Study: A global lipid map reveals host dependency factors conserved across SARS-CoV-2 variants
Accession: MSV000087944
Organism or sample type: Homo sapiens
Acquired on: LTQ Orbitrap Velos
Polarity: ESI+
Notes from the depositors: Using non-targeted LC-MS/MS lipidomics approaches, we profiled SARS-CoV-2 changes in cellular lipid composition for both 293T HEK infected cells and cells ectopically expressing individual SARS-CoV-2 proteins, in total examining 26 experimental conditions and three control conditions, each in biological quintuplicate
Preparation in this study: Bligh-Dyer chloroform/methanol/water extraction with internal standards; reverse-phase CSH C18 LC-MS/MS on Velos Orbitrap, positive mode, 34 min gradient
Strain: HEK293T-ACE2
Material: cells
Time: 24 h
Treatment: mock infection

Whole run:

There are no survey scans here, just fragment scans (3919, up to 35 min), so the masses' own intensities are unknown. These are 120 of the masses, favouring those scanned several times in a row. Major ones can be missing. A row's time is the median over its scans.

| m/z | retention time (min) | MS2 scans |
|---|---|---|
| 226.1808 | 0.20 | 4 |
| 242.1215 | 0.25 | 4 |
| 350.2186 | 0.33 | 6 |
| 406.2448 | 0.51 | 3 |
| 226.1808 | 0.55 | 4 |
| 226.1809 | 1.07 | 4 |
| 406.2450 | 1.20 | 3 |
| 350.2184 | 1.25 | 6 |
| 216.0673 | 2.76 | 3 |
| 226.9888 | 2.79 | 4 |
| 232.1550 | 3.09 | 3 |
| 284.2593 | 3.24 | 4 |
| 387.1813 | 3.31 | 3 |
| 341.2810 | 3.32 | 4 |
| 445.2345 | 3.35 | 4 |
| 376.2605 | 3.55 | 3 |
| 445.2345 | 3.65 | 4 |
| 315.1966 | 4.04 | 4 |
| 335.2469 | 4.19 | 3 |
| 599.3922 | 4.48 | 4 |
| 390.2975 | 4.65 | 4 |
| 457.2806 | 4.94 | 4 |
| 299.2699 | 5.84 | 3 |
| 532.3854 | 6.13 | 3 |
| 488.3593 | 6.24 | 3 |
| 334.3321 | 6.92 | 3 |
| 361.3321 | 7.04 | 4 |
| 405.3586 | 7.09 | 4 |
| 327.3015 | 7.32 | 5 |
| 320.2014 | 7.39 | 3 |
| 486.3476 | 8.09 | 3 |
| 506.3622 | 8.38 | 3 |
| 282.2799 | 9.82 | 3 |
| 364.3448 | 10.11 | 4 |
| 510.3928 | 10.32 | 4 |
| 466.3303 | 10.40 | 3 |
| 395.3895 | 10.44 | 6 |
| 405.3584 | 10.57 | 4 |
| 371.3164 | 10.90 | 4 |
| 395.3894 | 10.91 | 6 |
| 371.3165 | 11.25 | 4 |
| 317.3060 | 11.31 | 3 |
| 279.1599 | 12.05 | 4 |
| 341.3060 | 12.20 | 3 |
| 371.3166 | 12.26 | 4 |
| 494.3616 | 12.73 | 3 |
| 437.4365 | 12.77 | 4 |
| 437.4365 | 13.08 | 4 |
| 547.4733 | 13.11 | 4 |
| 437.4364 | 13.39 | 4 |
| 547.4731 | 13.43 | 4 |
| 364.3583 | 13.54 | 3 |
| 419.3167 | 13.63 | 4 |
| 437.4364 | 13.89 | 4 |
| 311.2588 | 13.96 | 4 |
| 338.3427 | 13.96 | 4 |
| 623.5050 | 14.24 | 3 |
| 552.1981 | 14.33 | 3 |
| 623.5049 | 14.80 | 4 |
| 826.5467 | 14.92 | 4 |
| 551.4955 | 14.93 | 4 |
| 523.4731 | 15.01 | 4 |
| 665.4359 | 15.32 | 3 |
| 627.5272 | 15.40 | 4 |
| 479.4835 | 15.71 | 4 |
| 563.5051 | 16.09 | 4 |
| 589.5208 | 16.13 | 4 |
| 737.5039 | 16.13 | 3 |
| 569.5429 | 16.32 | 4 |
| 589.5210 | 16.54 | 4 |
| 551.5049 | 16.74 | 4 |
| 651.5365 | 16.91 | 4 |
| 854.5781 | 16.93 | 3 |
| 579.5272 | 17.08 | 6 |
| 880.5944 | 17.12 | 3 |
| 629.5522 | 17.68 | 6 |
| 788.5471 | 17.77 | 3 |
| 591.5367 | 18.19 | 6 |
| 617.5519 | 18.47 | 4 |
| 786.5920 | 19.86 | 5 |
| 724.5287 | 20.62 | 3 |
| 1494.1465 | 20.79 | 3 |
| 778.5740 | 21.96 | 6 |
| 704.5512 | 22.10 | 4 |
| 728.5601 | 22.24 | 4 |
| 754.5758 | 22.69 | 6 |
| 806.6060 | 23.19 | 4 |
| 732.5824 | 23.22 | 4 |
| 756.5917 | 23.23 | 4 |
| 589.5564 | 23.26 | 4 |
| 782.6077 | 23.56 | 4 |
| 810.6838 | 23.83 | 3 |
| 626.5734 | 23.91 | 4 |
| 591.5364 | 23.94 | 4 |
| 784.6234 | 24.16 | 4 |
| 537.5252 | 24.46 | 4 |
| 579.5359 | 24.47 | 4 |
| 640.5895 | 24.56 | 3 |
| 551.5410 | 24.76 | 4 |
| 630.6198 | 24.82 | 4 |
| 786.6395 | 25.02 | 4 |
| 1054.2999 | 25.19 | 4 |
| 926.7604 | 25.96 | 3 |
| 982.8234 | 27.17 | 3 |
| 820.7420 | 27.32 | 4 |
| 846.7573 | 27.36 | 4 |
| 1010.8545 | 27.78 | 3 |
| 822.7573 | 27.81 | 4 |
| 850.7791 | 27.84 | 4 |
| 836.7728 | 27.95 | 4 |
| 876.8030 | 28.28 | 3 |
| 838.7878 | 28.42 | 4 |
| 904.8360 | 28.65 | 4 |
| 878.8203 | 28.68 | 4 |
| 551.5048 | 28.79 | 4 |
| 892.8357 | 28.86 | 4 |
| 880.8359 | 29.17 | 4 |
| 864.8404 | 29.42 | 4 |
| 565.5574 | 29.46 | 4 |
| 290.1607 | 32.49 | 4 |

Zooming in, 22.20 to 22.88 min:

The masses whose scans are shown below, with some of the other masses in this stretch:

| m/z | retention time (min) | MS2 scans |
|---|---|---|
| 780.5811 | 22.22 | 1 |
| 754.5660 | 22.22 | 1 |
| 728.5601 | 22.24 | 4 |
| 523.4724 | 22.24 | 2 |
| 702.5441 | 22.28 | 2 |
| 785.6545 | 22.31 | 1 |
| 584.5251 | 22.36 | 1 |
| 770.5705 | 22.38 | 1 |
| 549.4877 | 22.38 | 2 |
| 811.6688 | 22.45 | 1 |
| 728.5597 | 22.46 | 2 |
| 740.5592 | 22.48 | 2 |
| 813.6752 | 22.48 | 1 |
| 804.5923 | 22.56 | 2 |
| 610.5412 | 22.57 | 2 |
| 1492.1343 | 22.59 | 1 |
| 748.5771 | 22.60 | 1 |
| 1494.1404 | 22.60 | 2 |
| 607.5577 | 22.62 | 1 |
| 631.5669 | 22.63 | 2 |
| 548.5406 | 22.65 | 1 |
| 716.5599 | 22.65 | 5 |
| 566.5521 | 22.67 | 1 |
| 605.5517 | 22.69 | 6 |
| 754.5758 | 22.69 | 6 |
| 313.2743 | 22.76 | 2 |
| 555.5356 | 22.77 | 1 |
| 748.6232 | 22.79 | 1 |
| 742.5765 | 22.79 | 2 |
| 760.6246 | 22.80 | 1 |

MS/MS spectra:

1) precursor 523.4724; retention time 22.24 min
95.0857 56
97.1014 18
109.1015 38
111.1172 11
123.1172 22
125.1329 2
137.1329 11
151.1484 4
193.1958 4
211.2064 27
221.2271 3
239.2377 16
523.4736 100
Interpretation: Best ion formula, uncertain: C33H63O4+.
Fragment ions:
  95.0857 = C7H11+
  97.1014 = C7H13+
  109.1015 = C8H13+
  111.1172 = C8H15+
  123.1172 = C9H15+
  125.1329 = C9H17+
  137.1329 = C10H17+
  151.1484 = C11H19+
  193.1958 = C14H25+
  211.2064 = C14H27O+
  221.2271 = C16H29+
  239.2377 = C16H31O+
  523.4736 = C33H63O4+ precursor

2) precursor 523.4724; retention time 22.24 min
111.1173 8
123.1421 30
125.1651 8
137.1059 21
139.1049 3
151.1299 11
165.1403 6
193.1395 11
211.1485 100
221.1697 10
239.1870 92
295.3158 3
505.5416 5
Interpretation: The ion is C33H63O4+. This scan alone may not settle the call. Much of the strong signal is not assigned to this ion.

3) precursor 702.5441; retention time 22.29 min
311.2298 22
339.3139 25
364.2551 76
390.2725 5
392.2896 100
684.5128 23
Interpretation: Best ion formula, uncertain: C39H77NO7P+.
Fragment ions:
  684.5128 = C39H73O7P+•

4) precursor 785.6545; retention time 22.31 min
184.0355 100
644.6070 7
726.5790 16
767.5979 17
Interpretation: Best ion formula, uncertain: C45H90N2O6P+. This scan alone may not settle the call.

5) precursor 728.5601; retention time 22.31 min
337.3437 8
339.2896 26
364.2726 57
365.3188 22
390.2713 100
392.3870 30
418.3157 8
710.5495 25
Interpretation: Likely formula C41H78NO7P ([M+H]+, ion C41H79NO7P+).
Fragment ions:
  339.2896 = C21H39O3+
  365.3188 = C20H46O3P+
  710.5495 = C41H77NO6P+ (loss of H2O)

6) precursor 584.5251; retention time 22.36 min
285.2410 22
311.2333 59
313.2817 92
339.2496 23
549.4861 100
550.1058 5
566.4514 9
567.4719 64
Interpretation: Best ion formula, uncertain: C35H70NO5+. Much of the strong signal is not assigned to this ion.

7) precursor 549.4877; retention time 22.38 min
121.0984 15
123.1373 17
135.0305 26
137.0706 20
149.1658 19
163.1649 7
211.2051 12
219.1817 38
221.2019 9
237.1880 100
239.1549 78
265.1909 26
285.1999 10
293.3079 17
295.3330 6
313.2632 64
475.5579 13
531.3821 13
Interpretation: The ion is C35H65O4+. This scan alone may not settle the call. Much of the strong signal is not assigned to this ion.

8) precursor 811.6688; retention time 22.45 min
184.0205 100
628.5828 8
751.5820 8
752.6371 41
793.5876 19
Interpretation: The ion is C47H92N2O6P+. This scan alone may not settle the call. Much of the strong signal is not assigned to this ion.

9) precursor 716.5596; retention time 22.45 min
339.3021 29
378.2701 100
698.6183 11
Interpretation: Best ion formula, uncertain: C40H79NO7P+. This scan alone may not settle the call.

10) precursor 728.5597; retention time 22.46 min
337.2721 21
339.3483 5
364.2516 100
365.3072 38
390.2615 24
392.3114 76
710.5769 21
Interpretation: Best ion formula, uncertain: C41H79NO7P+.

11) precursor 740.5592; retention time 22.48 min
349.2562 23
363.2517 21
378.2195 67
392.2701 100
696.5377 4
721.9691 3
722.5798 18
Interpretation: The ion is C42H79NO7P+. Likely class: Glycerophospholipids. This scan alone may not settle the call.
Fragment ions:
  378.2195 = C21H33NO3P+

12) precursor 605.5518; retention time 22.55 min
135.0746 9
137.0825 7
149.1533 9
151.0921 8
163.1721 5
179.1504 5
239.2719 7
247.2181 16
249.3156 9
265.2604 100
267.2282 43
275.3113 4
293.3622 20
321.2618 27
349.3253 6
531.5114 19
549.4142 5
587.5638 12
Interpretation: The ion is C39H73O4+. This scan alone may not settle the call. Much of the strong signal is not assigned to this ion.

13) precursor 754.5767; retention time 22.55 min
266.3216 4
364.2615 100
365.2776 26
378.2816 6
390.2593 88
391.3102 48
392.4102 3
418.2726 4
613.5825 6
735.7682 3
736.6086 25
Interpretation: Best ion formula, uncertain: C43H81NO7P+.
Fragment ions:
  364.2615 = C18H39NO4P+
  378.2816 = C26H36NO+
  391.3102 = C24H41NO3+•
  418.2726 = C21H41NO5P+

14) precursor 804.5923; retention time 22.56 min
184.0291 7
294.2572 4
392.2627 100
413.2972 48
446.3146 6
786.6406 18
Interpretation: Tentatively the lipid PE 42:5 (C47H84NO8P, [M+H-H2O]+).

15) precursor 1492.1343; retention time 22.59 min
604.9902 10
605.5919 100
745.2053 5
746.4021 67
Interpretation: Best ion formula, uncertain: C82H161N2O16P2+. Another ion of the same compound would help confirm this. Much of the strong signal is not assigned to this ion.

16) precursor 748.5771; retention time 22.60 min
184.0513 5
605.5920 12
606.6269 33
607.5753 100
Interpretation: Best ion formula, uncertain: C41H81NO8P+. The selected precursor is its M+2 isotope peak.

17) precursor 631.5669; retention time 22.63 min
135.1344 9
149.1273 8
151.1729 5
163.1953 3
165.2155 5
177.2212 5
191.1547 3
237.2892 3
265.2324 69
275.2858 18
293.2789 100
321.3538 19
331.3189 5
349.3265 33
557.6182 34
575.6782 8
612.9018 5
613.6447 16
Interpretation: Best ion formula, uncertain: C41H75O4+. Much of the strong signal is not assigned to this ion.

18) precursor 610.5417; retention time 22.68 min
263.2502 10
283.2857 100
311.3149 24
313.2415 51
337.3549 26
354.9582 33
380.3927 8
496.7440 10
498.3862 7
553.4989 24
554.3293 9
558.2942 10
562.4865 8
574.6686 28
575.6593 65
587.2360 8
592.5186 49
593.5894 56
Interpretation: Best ion formula, uncertain: C37H72NO5+. This scan alone may not settle the call. Much of the strong signal is not assigned to this ion.

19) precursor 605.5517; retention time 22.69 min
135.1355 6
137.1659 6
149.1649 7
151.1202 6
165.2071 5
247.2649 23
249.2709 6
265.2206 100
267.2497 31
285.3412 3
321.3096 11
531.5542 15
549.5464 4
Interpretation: Best ion formula, uncertain: C39H73O4+. Much of the strong signal is not assigned to this ion.

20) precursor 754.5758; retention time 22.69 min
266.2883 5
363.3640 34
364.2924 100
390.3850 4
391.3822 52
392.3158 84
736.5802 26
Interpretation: Best ion formula, uncertain: C43H81NO7P+. This scan alone may not settle the call.
Fragment ions:
  363.3640 = C25H47O+
  392.3158 = C24H42NO3+

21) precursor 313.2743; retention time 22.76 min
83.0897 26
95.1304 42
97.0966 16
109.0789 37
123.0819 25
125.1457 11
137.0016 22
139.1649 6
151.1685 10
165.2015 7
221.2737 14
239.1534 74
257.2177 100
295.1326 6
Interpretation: Best ion formula, uncertain: C19H37O3+. This scan alone may not settle the call. Much of the strong signal is not assigned to this ion.

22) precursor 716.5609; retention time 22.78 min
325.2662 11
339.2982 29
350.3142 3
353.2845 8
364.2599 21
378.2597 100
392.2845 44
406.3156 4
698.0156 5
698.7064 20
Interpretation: The ion is C40H79NO7P+. This scan alone may not settle the call.

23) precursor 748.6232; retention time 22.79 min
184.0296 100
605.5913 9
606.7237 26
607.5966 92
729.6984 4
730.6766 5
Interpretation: Best ion formula, uncertain: C42H87NO7P+. Likely class: Glycerophospholipids.
Fragment ions:
  184.0296 = C8H9O3P+•
  605.5913 = C40H77O3+

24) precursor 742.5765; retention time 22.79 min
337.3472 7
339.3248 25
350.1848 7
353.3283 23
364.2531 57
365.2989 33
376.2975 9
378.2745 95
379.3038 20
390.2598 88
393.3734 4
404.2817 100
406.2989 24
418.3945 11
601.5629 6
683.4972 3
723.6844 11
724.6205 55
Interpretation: Best ion formula, uncertain: C42H81NO7P+. This scan alone may not settle the call.

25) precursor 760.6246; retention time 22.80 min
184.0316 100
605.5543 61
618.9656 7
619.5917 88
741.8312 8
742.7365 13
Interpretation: Likely formula C43H86NO7P ([M+H]+, ion C43H87NO7P+). This scan alone may not settle the call.
Fragment ions:
  605.5543 = C39H73O4+

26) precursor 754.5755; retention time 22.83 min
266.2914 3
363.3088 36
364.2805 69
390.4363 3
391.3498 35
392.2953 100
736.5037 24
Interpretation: The ion is C43H81NO7P+. This scan alone may not settle the call.

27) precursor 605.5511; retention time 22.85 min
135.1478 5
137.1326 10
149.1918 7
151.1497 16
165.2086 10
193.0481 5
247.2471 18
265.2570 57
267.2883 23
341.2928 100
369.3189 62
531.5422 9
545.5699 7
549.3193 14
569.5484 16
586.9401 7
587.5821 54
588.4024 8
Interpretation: Best ion formula, uncertain: C39H73O4+. Much of the strong signal is not assigned to this ion.

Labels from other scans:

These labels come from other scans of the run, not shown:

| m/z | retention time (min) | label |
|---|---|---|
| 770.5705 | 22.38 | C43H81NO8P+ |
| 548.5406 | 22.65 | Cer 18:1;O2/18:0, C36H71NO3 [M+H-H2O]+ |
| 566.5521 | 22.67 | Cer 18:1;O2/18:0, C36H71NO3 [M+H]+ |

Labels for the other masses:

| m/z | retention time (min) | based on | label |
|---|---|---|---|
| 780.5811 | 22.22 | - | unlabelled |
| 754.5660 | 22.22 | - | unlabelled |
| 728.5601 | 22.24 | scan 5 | probably C41H78NO7P [M+H]+ |
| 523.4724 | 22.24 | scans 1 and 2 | tentatively C33H63O4+ |
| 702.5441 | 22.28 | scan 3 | tentatively C39H77NO7P+ |
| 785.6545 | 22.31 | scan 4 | tentatively C45H90N2O6P+ |
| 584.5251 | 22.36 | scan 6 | tentatively C35H70NO5+ (the spectrum may be mixed) |
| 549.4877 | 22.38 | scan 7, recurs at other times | probably C35H65O4+ (the spectrum may be mixed) (perhaps background, or a peak's tail) |
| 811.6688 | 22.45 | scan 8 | probably C47H92N2O6P+ (the spectrum may be mixed) |
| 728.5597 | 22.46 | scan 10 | tentatively C41H79NO7P+ |
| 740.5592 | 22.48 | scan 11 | probably C42H79NO7P+ |
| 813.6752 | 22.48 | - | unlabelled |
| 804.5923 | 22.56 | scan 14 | tentatively PE 42:5, C47H84NO8P [M+H-H2O]+ |
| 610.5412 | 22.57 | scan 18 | tentatively C37H72NO5+ (the spectrum may be mixed) |
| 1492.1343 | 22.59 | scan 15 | tentatively C82H161N2O16P2+ (the spectrum may be mixed) |
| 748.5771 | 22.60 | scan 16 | perhaps an isotope peak of C41H81NO8P+ |
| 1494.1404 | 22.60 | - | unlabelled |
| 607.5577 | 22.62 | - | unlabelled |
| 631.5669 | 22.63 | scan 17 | tentatively C41H75O4+ (the spectrum may be mixed) |
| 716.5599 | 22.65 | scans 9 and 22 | tentatively C40H79NO7P+ |
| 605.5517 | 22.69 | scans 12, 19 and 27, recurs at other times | probably C39H73O4+ (the spectrum may be mixed) (perhaps background, or a peak's tail) |
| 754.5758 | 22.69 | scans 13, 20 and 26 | tentatively C43H81NO7P+ |
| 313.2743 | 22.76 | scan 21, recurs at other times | tentatively C19H37O3+ (the spectrum may be mixed) (perhaps background, or a peak's tail) |
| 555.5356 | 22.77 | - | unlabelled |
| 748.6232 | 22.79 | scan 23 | tentatively C42H87NO7P+ |
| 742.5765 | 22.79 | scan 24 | tentatively C42H81NO7P+ |
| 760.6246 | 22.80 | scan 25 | probably C43H86NO7P [M+H]+ |